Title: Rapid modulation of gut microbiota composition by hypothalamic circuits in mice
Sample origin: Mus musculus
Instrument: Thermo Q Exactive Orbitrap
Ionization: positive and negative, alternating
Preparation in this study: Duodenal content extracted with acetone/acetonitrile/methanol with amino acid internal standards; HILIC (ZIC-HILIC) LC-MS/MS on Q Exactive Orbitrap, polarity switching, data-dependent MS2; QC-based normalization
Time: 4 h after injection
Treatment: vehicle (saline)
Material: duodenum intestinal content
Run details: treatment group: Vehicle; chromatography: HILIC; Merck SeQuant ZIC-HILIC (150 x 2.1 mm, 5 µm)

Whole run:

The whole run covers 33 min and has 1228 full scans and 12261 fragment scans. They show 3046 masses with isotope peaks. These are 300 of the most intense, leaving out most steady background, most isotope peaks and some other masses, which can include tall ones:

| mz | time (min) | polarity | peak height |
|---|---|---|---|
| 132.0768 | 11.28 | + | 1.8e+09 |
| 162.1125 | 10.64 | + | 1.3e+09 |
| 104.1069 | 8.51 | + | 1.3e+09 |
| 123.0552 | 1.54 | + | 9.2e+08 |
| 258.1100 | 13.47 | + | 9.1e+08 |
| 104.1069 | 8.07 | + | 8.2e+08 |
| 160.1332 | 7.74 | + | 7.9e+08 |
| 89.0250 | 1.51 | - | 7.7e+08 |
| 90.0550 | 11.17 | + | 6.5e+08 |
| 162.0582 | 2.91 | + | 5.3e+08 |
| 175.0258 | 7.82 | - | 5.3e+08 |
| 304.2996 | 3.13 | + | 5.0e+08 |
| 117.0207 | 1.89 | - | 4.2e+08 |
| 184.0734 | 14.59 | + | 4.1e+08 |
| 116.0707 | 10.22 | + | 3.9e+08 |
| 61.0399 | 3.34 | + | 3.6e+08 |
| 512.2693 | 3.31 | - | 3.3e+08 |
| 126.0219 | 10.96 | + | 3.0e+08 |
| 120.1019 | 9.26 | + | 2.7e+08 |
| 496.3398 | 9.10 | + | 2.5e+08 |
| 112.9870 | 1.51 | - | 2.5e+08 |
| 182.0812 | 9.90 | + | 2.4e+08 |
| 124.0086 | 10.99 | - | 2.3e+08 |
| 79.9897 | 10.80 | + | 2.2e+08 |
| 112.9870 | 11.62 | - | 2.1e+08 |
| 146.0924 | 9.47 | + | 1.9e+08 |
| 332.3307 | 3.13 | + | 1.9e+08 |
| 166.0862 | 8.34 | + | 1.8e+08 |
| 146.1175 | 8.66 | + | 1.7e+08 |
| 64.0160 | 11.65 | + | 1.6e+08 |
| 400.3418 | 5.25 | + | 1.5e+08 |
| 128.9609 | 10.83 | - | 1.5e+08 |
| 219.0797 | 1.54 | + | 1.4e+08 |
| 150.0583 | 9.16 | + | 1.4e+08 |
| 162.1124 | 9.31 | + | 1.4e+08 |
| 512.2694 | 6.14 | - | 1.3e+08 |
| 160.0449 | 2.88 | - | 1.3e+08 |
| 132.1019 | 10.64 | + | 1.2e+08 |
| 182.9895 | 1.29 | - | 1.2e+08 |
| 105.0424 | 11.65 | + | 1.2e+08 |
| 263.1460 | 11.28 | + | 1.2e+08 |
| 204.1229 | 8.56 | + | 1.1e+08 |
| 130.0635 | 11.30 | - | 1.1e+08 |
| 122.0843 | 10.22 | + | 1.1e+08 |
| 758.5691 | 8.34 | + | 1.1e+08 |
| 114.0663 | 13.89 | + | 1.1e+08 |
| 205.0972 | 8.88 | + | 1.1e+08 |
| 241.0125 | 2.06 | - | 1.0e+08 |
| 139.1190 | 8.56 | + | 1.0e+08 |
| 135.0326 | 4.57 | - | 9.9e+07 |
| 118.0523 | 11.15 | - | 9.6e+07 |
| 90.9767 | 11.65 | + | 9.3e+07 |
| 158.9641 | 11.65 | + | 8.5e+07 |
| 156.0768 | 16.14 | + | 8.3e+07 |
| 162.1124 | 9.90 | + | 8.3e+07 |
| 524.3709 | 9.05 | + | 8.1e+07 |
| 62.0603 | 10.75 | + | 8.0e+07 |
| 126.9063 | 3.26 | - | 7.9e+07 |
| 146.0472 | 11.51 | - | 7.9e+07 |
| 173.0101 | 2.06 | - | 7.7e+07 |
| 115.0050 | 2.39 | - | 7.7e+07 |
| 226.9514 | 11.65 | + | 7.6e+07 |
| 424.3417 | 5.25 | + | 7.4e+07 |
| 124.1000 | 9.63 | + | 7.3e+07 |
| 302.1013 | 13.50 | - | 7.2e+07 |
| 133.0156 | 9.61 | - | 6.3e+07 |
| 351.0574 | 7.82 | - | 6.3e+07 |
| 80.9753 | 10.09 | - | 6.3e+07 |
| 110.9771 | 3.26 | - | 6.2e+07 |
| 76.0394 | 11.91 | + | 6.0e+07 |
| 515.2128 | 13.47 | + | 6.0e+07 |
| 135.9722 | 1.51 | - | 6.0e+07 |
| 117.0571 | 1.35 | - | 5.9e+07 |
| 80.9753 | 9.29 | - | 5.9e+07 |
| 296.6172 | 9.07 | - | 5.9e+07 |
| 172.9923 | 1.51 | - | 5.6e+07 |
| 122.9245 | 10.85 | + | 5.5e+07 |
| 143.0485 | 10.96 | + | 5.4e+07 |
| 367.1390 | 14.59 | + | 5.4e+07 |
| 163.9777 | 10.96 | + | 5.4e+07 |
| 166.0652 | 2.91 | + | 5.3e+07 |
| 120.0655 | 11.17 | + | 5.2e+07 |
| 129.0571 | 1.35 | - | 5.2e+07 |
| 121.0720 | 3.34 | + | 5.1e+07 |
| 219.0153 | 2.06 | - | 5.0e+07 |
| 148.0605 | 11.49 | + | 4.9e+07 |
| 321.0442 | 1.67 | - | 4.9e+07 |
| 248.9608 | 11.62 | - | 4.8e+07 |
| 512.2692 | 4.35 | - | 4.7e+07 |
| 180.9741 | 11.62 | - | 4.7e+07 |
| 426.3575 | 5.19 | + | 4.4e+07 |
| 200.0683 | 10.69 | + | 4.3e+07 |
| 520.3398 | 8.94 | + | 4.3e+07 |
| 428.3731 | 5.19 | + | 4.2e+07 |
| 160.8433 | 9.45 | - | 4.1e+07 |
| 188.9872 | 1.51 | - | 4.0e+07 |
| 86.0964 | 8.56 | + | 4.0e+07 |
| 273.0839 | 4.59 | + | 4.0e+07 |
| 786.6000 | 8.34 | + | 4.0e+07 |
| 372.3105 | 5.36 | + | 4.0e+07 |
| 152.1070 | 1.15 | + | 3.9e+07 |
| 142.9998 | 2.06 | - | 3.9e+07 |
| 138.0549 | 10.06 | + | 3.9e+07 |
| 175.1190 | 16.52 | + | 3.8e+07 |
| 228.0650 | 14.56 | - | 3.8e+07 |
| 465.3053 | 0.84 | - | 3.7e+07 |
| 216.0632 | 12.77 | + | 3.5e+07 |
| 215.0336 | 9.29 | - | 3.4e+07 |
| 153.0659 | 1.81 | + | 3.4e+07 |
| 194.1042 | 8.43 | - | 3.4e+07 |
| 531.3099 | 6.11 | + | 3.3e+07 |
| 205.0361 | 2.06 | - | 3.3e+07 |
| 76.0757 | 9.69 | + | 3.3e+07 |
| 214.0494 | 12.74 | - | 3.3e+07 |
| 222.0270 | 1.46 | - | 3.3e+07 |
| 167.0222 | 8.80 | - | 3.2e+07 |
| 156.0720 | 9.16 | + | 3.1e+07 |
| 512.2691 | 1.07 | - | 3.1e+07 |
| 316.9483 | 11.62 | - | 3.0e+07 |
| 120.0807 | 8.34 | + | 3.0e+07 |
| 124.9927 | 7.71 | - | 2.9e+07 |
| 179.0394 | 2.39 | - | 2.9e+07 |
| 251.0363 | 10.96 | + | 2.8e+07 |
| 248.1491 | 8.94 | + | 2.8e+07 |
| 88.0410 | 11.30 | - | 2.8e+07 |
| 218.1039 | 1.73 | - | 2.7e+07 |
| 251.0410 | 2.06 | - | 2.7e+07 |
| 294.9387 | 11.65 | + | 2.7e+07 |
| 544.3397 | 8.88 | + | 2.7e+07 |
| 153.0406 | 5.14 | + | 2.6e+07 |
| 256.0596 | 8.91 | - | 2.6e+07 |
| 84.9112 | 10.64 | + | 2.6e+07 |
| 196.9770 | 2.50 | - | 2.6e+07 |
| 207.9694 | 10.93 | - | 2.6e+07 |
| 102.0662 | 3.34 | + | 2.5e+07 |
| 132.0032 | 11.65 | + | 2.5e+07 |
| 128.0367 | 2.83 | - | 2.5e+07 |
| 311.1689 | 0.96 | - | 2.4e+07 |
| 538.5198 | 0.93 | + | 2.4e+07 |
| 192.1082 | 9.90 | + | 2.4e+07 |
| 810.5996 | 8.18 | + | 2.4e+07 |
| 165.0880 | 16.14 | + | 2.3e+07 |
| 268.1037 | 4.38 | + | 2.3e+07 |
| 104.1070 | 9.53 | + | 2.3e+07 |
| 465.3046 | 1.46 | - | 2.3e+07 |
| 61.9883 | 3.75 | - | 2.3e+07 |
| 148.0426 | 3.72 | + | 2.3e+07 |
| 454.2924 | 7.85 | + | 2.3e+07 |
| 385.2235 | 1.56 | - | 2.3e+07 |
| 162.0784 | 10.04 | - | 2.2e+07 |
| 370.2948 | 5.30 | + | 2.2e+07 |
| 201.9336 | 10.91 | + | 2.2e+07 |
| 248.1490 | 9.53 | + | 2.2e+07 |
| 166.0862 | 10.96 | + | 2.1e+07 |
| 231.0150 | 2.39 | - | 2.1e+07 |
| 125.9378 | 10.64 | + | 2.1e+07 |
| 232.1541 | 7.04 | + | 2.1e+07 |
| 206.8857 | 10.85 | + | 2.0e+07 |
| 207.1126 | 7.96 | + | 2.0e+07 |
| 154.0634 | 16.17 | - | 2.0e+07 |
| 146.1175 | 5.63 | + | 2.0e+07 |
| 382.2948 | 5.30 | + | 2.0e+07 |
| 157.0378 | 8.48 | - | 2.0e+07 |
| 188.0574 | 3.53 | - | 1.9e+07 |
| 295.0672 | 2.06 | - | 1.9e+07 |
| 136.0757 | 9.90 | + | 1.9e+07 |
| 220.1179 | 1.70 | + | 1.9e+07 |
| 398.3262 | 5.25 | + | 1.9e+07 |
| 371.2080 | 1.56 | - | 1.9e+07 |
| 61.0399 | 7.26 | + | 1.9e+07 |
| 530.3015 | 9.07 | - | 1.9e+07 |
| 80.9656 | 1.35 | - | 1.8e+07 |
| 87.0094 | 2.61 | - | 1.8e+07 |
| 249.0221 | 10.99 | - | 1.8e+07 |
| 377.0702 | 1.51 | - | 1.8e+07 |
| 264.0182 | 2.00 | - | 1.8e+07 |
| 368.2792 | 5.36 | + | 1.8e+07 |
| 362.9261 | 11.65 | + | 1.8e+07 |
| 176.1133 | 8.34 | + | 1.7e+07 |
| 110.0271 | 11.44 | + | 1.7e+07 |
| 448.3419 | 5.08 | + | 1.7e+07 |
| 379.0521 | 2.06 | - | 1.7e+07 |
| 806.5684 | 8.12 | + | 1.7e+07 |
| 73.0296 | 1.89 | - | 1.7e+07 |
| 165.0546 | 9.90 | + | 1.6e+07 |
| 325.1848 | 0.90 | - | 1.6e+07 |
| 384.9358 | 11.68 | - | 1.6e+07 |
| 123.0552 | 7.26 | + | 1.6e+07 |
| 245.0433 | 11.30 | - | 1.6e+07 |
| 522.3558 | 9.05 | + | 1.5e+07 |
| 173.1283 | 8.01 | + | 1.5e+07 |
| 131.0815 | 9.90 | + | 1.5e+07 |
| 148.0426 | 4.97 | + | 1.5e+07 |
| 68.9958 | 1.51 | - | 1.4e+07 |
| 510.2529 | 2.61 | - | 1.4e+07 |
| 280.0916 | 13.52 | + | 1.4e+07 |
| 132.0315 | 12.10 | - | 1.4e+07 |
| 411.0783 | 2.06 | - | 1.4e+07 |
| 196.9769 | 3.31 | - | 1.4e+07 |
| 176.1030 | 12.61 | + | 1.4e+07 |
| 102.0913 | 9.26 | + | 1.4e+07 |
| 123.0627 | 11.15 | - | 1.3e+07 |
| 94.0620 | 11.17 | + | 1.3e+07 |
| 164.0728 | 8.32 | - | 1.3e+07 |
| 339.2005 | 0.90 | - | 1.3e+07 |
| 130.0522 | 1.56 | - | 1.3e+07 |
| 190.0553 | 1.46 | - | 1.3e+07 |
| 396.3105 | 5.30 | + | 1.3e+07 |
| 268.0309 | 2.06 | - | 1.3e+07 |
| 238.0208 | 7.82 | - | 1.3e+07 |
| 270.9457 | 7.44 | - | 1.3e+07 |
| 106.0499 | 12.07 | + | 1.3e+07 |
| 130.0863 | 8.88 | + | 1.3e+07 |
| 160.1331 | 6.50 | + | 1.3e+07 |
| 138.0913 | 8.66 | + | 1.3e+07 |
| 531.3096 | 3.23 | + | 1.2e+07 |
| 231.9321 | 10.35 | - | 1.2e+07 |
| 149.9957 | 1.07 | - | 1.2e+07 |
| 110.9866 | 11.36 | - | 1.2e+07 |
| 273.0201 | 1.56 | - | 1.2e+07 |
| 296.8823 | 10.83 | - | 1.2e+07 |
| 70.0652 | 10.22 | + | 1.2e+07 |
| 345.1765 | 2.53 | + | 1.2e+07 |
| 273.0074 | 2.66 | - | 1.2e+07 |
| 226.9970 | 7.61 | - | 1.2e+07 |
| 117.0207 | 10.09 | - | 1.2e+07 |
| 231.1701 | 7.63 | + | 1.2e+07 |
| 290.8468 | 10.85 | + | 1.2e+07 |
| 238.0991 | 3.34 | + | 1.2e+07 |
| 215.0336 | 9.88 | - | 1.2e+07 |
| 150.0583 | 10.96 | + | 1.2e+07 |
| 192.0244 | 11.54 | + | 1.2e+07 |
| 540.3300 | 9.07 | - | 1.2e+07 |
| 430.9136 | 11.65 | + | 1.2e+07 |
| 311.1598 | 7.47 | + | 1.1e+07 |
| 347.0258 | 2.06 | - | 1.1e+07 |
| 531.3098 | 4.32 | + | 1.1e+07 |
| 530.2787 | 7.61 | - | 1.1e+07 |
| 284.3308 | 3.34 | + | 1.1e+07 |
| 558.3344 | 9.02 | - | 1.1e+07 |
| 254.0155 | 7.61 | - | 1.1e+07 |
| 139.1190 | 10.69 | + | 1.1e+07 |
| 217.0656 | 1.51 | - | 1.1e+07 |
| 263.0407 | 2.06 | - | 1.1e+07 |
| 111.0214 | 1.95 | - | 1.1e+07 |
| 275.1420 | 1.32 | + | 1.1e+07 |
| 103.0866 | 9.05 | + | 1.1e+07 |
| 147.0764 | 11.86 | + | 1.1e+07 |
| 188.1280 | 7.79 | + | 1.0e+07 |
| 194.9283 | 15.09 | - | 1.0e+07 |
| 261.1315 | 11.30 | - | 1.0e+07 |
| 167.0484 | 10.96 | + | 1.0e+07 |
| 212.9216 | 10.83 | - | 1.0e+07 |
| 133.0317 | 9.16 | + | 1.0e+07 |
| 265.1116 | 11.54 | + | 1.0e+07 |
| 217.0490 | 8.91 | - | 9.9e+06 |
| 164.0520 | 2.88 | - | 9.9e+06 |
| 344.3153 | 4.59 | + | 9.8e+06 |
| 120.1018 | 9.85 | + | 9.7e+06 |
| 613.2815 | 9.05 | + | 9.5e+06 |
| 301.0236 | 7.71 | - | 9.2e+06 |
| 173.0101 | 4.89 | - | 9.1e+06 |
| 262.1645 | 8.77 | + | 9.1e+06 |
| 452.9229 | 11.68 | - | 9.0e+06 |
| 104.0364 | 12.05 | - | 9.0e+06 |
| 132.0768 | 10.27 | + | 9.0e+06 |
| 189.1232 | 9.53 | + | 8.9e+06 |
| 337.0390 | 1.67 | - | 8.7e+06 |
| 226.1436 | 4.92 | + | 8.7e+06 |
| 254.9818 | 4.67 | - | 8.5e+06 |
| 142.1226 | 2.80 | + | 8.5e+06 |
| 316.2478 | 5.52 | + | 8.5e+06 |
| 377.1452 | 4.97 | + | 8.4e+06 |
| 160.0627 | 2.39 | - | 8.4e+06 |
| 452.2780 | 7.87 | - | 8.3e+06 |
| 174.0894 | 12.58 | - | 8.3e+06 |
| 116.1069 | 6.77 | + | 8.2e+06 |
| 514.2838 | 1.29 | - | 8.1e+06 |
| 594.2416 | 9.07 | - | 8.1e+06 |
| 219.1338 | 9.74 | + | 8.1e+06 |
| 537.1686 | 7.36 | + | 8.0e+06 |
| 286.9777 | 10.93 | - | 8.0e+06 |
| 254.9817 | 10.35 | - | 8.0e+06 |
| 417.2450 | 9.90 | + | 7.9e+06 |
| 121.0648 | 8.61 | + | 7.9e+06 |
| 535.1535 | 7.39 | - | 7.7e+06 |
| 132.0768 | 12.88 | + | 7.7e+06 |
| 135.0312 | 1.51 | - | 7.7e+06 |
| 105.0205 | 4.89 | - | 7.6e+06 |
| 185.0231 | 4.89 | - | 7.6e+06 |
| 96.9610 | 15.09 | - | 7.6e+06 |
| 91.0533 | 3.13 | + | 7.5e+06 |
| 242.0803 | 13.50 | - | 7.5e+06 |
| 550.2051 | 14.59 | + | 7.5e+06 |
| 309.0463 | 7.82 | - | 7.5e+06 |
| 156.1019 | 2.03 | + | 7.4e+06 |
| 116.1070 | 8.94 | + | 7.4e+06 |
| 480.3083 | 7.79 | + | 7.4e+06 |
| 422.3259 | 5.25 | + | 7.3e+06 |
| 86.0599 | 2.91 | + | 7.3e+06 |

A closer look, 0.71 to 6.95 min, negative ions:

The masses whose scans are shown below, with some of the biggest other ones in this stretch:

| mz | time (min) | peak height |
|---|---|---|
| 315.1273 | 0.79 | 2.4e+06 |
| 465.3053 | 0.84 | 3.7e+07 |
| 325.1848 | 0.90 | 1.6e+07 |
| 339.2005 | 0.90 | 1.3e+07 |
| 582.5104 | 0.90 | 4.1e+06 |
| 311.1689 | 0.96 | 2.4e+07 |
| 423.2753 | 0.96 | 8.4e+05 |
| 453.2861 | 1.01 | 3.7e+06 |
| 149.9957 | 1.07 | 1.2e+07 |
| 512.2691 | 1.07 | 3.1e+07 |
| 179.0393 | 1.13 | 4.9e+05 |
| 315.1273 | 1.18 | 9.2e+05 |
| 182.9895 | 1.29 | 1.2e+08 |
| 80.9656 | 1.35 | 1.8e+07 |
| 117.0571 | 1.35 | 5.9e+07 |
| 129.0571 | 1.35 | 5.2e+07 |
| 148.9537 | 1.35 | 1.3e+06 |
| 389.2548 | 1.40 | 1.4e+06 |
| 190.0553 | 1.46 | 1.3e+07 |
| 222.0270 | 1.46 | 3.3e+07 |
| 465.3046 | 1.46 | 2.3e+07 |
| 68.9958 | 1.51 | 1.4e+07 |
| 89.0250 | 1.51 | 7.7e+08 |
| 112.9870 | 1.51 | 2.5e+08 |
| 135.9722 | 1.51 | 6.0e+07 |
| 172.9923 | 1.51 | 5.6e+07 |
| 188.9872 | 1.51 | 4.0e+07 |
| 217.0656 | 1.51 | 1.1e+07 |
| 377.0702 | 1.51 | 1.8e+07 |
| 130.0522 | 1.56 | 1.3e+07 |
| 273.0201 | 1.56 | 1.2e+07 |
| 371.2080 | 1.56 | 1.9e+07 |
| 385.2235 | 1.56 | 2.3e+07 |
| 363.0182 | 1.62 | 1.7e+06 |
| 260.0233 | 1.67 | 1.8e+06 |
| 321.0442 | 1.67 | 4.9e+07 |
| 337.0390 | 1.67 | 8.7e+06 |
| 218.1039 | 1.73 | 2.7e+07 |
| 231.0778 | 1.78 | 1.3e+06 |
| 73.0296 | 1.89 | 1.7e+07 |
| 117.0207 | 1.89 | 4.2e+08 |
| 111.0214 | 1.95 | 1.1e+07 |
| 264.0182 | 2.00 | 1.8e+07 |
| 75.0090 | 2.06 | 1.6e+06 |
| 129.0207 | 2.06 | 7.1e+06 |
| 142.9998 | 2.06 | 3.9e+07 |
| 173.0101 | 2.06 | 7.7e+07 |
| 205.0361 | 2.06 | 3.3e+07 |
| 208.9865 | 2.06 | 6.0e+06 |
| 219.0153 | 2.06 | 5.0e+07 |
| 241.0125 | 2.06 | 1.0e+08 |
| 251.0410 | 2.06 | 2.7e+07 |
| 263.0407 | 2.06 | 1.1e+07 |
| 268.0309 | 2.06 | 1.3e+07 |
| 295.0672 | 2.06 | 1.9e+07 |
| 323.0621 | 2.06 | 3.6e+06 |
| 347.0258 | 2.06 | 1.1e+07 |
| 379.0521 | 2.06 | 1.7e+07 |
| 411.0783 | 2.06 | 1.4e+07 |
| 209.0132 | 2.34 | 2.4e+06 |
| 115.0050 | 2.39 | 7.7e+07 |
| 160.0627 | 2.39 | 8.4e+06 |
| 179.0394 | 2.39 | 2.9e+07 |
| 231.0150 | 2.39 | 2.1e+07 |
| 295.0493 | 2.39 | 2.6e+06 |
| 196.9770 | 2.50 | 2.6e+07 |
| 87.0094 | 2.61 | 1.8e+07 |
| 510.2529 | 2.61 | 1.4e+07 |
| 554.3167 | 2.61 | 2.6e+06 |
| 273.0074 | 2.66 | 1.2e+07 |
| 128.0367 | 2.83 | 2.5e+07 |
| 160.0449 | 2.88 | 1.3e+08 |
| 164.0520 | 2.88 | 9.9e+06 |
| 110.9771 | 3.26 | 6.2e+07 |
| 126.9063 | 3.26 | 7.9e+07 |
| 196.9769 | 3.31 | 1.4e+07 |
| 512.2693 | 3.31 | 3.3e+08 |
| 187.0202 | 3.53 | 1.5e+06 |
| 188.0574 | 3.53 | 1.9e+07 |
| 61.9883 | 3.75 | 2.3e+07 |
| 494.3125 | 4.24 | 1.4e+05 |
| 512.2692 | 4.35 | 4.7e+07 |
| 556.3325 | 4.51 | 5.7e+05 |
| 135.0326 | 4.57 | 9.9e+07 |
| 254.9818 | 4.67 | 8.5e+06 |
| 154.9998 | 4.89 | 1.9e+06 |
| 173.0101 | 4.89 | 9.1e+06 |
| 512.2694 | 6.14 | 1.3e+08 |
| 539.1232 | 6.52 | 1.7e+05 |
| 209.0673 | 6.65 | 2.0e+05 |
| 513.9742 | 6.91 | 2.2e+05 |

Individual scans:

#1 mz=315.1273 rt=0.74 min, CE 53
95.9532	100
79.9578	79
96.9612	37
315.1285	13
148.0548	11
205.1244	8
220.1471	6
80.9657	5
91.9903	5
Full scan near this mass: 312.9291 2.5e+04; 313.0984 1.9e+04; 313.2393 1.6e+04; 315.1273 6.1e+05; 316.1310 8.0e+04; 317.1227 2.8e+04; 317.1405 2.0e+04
Ion C15H23O5S-, likely [M-H]- of C15H24O5S; structure open.
Peak assignments: 315.1285 C15H23O5S- precursor | 205.1244 C13H17O2- | 96.9612 HO4S- | 80.9657 HO3S-

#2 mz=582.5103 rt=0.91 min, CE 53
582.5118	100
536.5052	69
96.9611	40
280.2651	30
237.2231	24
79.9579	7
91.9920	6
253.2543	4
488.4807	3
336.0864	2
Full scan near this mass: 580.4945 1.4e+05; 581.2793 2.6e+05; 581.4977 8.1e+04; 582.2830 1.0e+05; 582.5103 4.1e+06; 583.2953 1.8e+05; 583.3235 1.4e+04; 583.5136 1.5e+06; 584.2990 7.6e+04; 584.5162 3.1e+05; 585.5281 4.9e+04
Composition C35H68NO5-; not identified further.
Peak assignments: 582.5118 C35H68NO5- precursor | 536.5052 C34H66NO3- (loss of CH2O2) | 280.2651 C18H34NO- | 253.2543 C17H33O- | 237.2231 C16H29O-

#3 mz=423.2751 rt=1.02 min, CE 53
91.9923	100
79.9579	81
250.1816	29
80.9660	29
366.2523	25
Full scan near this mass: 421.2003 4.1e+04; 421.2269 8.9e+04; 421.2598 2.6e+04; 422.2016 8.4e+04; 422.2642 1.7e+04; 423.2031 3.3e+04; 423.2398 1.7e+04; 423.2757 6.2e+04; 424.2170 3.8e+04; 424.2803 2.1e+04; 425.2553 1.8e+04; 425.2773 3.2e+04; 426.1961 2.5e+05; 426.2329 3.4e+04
Ion formula probably C24H39O6-. Much of the strong signal is not assigned to this ion.

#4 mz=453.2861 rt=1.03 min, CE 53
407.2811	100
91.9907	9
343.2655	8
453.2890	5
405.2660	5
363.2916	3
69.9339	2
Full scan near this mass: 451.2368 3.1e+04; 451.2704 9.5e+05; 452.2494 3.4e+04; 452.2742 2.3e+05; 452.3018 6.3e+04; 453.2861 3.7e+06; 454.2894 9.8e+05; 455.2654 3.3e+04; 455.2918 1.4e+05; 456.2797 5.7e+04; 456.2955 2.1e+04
Composition C25H41O7-; not identified further.
Peak assignments: 453.2890 C25H41O7- precursor | 407.2811 C24H39O5- (loss of CH2O2) | 405.2660 C24H37O5- (loss of CH4O2) | 343.2655 C23H35O2-

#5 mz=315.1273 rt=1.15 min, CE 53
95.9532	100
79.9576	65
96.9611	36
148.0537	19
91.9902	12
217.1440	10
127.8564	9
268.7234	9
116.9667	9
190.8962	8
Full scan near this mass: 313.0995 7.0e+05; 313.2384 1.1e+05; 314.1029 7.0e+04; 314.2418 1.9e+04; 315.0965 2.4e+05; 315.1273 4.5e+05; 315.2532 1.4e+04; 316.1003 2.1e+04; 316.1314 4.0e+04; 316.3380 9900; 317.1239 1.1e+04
Ion C15H23O5S-, likely [M-H]- of C15H24O5S; structure open.
Peak assignments: 217.1440 C11H21O4- (loss of C4H2OS) | 148.0537 C9H8O2-• | 96.9611 HO4S-

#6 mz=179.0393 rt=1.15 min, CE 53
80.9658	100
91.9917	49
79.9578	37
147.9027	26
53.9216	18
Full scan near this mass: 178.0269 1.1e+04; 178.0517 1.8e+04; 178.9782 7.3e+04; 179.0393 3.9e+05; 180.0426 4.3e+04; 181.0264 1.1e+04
Likely inorganic or metal-containing ion.

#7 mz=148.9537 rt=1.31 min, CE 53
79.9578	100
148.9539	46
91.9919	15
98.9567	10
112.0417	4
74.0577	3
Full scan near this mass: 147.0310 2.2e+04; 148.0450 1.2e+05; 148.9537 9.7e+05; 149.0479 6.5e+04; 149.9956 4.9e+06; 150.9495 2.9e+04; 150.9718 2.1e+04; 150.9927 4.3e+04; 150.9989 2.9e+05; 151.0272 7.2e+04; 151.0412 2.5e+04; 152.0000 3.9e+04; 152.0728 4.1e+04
Likely inorganic or metal-containing ion.

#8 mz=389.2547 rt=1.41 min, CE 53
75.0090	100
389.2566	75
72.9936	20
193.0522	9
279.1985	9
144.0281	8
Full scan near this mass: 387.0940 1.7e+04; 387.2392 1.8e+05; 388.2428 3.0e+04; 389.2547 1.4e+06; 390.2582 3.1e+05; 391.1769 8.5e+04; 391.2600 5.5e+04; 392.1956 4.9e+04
Composition C20H37O7-; not identified further.
Peak assignments: 389.2566 C20H37O7- precursor | 75.0090 C2H3O3- | 72.9936 C2HO3-

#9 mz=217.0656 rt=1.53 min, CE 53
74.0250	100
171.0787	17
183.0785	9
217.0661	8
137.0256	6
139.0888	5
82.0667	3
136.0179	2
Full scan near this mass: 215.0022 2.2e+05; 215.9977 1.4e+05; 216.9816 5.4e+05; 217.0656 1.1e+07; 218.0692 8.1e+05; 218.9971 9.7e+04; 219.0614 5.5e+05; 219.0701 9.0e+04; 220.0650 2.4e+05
Ion C8H13N2O3S-, likely [M-H]- of C8H14N2O3S; structure open.
Ranked candidates for C8H14N2O3S [M-H]-: CC1(C)SCNC1C(=O)NCC(=O)O (in silico) 15% | something else 85%
Peak assignments: 217.0661 C8H13N2O3S- precursor | 183.0785 C8H11N2O3- (loss of H2S) | 171.0787 C7H11N2O3- (loss of CH2S) | 139.0888 C7H11N2O- (loss of CH2O2S) | 74.0250 C2H4NO2-

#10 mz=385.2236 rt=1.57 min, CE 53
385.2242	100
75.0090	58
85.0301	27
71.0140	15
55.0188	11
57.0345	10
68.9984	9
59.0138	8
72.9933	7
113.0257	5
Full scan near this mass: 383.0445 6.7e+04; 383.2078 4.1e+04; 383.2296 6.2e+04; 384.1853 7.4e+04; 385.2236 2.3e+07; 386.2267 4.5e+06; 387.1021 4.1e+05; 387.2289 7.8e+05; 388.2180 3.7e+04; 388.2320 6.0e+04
Ion formula probably C20H33O7-.
Peak assignments: 385.2242 C20H33O7- precursor | 85.0301 C4H5O2- | 75.0090 C2H3O3- | 72.9933 C2HO3- | 71.0140 C3H3O2- | 68.9984 C3HO2- | 59.0138 C2H3O2- | 57.0345 C3H5O- | 55.0188 C3H3O-

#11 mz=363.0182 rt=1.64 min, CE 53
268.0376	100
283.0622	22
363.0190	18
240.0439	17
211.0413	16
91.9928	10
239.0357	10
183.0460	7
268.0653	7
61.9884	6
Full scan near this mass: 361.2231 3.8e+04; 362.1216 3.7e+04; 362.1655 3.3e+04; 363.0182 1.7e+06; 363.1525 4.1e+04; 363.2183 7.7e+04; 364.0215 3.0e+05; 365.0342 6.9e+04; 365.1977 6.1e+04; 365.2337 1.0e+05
Ion C16H11O8S-, likely [M-H]- of C16H12O8S; structure open.
Peak assignments: 363.0190 C16H11O8S- precursor | 283.0622 C16H11O5- (loss of SO3) | 268.0376 C15H8O5-• | 240.0439 C14H8O4-• | 211.0413 C13H7O3- | 183.0460 C12H7O2-

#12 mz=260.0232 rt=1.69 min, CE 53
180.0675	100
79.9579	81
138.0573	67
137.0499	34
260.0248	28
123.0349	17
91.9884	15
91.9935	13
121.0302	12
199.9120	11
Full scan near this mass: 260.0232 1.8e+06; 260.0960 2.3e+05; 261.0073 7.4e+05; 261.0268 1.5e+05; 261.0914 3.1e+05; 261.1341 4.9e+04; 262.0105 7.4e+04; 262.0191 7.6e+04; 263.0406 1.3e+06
Ion C9H10NO6S-, likely [M-H]- of C9H11NO6S; structure open. Class: Organic sulfuric acids and derivatives.
Peak assignments: 260.0248 C9H10NO6S- precursor | 180.0675 C9H10NO3- (loss of SO3) | 121.0302 C7H5O2-

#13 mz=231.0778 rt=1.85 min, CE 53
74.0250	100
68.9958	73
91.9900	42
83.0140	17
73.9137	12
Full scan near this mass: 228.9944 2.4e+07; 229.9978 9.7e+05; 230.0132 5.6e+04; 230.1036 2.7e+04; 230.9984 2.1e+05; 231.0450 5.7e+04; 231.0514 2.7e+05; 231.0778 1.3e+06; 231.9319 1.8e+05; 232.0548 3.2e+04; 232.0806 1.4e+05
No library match. No formula scored well. Fragments with one fitting formula: 83.0140 C4H3O2-.

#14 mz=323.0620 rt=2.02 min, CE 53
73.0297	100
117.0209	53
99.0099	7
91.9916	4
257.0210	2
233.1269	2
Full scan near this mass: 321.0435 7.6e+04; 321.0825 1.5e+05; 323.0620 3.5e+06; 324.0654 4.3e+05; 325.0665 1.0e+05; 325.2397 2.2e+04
Composition C11H15O11-; not identified further. Another ion of the same compound would help confirm this.
Peak assignments: 99.0099 C4H3O3- | 73.0297 C3H5O2-

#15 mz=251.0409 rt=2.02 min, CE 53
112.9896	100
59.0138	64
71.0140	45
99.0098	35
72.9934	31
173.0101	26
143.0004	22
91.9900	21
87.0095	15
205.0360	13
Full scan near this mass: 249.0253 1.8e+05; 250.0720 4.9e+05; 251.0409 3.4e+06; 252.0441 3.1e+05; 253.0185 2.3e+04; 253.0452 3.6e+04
Ion formula probably C8H11O9-.
Peak assignments: 205.0360 C7H9O7- (loss of CH2O2) | 173.0101 C6H5O6- (loss of C2H6O3) | 99.0098 C4H3O3- | 87.0095 C3H3O3- | 72.9934 C2HO3- | 71.0140 C3H3O2- | 59.0138 C2H3O2-

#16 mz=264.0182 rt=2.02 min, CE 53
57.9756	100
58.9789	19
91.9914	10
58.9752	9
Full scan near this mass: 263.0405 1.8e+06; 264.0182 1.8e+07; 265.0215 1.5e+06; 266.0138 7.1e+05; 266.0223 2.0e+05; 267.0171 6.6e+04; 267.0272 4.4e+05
Likely inorganic or metal-containing ion.

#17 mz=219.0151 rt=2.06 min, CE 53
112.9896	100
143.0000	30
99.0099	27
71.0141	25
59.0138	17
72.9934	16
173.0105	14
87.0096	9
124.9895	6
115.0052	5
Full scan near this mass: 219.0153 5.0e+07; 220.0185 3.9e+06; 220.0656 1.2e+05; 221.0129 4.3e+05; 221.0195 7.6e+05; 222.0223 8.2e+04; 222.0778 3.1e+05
Composition C7H7O8-; not identified further.

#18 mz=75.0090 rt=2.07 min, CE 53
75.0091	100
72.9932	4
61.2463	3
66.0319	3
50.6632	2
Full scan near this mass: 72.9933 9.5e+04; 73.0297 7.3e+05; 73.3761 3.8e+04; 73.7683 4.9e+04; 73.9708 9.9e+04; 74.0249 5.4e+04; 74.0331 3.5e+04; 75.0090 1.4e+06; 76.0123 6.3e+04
Composition C2H3O3-; not identified further. This scan alone may not settle the call.

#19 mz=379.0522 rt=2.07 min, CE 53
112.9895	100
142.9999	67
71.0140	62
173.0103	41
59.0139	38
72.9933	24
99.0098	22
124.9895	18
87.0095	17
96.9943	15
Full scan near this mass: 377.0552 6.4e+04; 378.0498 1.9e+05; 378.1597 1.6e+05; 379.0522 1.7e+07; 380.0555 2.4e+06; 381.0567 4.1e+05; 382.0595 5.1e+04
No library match. No formula scored well. Fragments with one fitting formula: 72.9933 C2HO3-, 71.0140 C3H3O2-, 59.0139 C2H3O2-.

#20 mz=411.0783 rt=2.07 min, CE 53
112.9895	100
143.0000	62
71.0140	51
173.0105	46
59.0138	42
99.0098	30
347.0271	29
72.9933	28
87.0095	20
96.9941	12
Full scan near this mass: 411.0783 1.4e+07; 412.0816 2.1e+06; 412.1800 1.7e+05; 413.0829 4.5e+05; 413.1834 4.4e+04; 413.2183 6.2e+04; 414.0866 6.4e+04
Comes out with scan 15, and together they fit one molecule, C7H10O7, as [M+HCOO]- there and [2M-H]- here. So this ion is probably C14H19O14-.

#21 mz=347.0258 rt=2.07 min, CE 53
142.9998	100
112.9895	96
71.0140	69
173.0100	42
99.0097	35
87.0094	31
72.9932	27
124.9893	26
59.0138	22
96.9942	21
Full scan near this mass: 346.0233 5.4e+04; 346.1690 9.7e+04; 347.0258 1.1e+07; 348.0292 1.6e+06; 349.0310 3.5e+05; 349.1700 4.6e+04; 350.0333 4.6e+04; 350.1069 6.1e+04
Appears at about the same time as scan 17, and the two masses fit one molecule, C6H6O6, as [M+HCOO]- there and [2M-H]- here. That would make the ion C12H11O12-.
Peak assignments: 173.0100 C6H5O6- | 99.0097 C4H3O3- | 96.9942 C4HO3- | 87.0094 C3H3O3- | 72.9932 C2HO3- | 71.0140 C3H3O2- | 59.0138 C2H3O2-

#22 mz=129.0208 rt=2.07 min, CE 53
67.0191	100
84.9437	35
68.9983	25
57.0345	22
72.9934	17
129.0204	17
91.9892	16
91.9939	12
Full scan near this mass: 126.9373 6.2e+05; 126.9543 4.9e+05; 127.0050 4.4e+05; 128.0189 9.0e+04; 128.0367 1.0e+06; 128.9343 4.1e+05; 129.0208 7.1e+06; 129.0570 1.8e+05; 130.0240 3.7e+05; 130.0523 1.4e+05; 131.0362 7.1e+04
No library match. No formula scored well. Fragments with one fitting formula: 72.9934 C2HO3-, 67.0191 C4H3O-, 57.0345 C3H5O-.

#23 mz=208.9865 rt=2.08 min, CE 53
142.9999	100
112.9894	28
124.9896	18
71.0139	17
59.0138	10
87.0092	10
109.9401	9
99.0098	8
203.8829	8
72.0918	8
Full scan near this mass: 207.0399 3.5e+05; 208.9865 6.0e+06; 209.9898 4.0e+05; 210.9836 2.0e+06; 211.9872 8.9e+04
Appears at about the same time as scan 17, and together they fit one molecule, C6H6O6, as [M+HCOO]- there and [M+Cl]- here. That would make the ion C6H6ClO6-.

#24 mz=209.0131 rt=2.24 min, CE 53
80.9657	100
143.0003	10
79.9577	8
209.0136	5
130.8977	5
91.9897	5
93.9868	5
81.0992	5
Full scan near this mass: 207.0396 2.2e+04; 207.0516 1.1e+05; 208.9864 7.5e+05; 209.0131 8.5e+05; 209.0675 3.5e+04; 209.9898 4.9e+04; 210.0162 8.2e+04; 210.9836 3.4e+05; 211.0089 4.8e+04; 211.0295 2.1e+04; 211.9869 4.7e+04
Likely inorganic or metal-containing ion.

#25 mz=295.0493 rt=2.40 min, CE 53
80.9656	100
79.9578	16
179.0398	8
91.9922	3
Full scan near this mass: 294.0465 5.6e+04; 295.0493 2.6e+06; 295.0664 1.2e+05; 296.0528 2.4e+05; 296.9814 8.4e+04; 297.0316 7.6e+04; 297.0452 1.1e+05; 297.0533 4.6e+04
Ion C10H15O8S-, likely [M-H]- of C10H16O8S; structure open.
Peak assignments: 80.9656 HO3S-

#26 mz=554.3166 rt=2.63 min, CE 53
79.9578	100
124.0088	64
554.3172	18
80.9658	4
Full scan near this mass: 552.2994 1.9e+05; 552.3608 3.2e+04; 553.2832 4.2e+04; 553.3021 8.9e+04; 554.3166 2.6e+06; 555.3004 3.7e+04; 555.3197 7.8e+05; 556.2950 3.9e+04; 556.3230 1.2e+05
Ion C29H48NO7S-, likely [M-H]- of C29H49NO7S; structure open. Class: Steroids and steroid derivatives.

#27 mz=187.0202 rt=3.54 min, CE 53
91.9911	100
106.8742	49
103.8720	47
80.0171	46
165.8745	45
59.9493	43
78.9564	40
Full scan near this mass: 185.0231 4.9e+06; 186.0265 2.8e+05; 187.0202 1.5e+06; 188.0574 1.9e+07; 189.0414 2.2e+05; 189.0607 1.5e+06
Likely inorganic or metal-containing ion.

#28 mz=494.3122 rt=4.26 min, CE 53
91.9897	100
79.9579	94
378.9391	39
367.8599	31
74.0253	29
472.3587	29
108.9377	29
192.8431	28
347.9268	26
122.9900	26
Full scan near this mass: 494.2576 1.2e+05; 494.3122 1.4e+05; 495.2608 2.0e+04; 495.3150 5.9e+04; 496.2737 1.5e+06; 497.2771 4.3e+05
Ion formula probably C27H44NO7-. Much of the strong signal is not assigned to this ion.

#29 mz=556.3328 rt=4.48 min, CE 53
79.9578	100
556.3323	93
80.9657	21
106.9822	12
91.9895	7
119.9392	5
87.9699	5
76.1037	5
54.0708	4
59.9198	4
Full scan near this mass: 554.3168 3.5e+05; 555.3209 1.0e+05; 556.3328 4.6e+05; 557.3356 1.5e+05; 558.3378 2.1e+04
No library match. Tentative formulas, best first: C29H50NO7S- 0.13.

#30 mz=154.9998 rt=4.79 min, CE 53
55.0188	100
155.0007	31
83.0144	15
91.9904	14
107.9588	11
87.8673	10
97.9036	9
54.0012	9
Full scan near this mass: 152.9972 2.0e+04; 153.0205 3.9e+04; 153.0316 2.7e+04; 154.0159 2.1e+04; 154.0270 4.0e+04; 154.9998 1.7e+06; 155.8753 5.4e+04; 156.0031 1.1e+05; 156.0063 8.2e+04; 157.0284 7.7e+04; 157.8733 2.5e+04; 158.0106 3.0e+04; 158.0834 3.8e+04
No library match. No formula scored well. Fragments with one fitting formula: 83.0144 C4H3O2-.

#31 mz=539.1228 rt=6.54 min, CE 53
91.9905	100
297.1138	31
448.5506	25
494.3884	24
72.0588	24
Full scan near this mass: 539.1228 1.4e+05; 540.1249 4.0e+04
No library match. Tentative formulas, best first: C24H27O12S- 0.46.

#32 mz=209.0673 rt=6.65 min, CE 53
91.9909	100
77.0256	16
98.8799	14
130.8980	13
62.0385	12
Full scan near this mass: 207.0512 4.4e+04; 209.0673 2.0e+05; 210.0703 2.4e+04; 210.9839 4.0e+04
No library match. Tentative formulas, best first: C7H13O7- 0.21. Losses from the precursor: C5H8O4 to 77.0256.

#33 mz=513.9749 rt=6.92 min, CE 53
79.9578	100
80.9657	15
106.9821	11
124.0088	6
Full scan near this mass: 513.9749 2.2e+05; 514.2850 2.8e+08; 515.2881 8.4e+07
Likely inorganic or metal-containing ion. The spectrum may be mixed.

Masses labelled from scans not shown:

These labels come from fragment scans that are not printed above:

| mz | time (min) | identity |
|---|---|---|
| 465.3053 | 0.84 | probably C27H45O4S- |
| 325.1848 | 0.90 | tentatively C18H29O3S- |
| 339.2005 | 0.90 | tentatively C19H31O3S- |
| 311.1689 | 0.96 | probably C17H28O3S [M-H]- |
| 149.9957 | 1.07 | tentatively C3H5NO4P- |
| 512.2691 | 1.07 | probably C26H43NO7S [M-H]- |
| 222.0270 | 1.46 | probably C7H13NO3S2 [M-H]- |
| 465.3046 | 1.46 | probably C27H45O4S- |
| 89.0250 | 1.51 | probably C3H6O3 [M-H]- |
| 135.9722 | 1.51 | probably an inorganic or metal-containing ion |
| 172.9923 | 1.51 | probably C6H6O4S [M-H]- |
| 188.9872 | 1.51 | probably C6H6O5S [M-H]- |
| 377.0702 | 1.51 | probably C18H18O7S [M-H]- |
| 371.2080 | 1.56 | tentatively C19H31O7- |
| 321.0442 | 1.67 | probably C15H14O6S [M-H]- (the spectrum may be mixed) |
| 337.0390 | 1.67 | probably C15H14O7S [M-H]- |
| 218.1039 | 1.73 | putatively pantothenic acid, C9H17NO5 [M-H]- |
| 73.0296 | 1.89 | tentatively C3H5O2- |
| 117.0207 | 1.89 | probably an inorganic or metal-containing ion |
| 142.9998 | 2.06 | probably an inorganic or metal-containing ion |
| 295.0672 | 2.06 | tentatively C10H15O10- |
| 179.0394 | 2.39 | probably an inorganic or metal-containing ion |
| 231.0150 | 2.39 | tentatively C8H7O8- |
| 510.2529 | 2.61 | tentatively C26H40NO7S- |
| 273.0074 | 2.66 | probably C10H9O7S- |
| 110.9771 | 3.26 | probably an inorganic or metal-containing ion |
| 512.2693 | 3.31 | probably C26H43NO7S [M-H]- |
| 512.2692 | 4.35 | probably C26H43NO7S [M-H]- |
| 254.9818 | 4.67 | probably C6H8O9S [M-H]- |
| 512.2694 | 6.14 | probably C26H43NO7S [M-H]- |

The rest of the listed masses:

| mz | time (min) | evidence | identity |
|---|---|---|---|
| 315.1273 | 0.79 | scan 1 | probably C15H24O5S [M-H]- |
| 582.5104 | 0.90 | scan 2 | C35H68NO5- |
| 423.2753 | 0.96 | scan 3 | tentatively C24H39O6- (the spectrum may be mixed) |
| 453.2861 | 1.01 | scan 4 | C25H41O7- |
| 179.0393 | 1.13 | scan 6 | probably an inorganic or metal-containing ion |
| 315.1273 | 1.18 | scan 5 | probably C15H24O5S [M-H]- |
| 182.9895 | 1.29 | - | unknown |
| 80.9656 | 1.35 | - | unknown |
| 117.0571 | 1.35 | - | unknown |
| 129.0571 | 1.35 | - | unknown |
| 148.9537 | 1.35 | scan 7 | probably an inorganic or metal-containing ion |
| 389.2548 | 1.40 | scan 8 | C20H37O7- |
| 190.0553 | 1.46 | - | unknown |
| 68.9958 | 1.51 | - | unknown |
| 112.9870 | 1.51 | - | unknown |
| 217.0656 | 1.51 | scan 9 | probably C8H14N2O3S [M-H]- |
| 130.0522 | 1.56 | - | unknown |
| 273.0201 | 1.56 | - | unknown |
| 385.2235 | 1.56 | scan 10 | tentatively C20H33O7- |
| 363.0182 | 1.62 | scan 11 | probably C16H12O8S [M-H]- |
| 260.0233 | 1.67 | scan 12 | probably C9H11NO6S [M-H]- |
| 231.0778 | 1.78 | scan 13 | unknown |
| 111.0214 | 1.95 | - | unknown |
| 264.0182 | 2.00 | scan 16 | probably an inorganic or metal-containing ion |
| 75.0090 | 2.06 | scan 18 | probably C2H3O3- |
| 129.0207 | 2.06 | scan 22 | unknown |
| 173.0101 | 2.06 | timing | probably [M-H]- of the molecule that gives 219.0153 (C6H6O6) |
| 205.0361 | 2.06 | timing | probably [M-H]- of the molecule that gives 251.0410 (tentatively C7H10O7) |
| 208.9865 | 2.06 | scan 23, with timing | probably [M+Cl]- of the molecule that gives 219.0153 (C6H6O6) |
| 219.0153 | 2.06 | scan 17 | probably C7H7O8-, which with 173.0101, 208.9865 and 347.0258 fits [M+HCOO]- of C6H6O6 |
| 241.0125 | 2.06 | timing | probably [M+Cl]- of the molecule that gives 251.0410 (tentatively C7H10O7) |
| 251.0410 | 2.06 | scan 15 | tentatively C8H11O9-, which with 205.0361, 241.0125, 268.0309 and 411.0783 fits [M+HCOO]- of C7H10O7 |
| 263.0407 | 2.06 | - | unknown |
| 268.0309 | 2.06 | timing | probably [M+NO3]- of the molecule that gives 251.0410 (tentatively C7H10O7) |
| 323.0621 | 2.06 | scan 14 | probably C11H15O11- |
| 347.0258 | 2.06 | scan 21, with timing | probably [2M-H]- of the molecule that gives 219.0153 (C6H6O6) |
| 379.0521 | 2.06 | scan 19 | unknown |
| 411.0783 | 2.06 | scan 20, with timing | probably [2M-H]- of the molecule that gives 251.0410 (tentatively C7H10O7) |
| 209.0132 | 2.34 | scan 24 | probably an inorganic or metal-containing ion |
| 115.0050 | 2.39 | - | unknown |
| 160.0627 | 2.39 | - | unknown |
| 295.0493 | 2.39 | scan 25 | probably C10H16O8S [M-H]- |
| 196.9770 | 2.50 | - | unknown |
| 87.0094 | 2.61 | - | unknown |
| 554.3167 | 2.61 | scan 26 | probably C29H49NO7S [M-H]- |
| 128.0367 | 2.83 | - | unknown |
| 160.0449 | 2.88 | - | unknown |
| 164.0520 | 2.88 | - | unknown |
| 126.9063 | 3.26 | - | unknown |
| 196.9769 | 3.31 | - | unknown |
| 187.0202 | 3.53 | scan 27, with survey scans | probably an isotope peak of 185.0231 |
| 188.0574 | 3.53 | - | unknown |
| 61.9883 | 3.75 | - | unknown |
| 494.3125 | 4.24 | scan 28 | tentatively C27H44NO7- (the spectrum may be mixed) |
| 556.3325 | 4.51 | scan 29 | unknown |
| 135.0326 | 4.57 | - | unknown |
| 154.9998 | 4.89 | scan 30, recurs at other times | unknown (perhaps background, or a peak's tail) |
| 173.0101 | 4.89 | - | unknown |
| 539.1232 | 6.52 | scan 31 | unknown |
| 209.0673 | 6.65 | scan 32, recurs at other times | unknown (perhaps background, or a peak's tail) |
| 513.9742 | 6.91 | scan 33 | probably an inorganic or metal-containing ion |

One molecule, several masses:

- At 2.06 min, 4 masses probably come from one molecule, C6H6O6: 219.0153 [M+HCOO]-, 173.0101 [M-H]-, 208.9865 [M+Cl]- and 347.0258 [2M-H]-.
- At 2.06 min, 5 masses probably come from one molecule, C7H10O7: 251.0410 [M+HCOO]-, 205.0361 [M-H]-, 241.0125 [M+Cl]-, 268.0309 [M+NO3]- and 411.0783 [2M-H]-.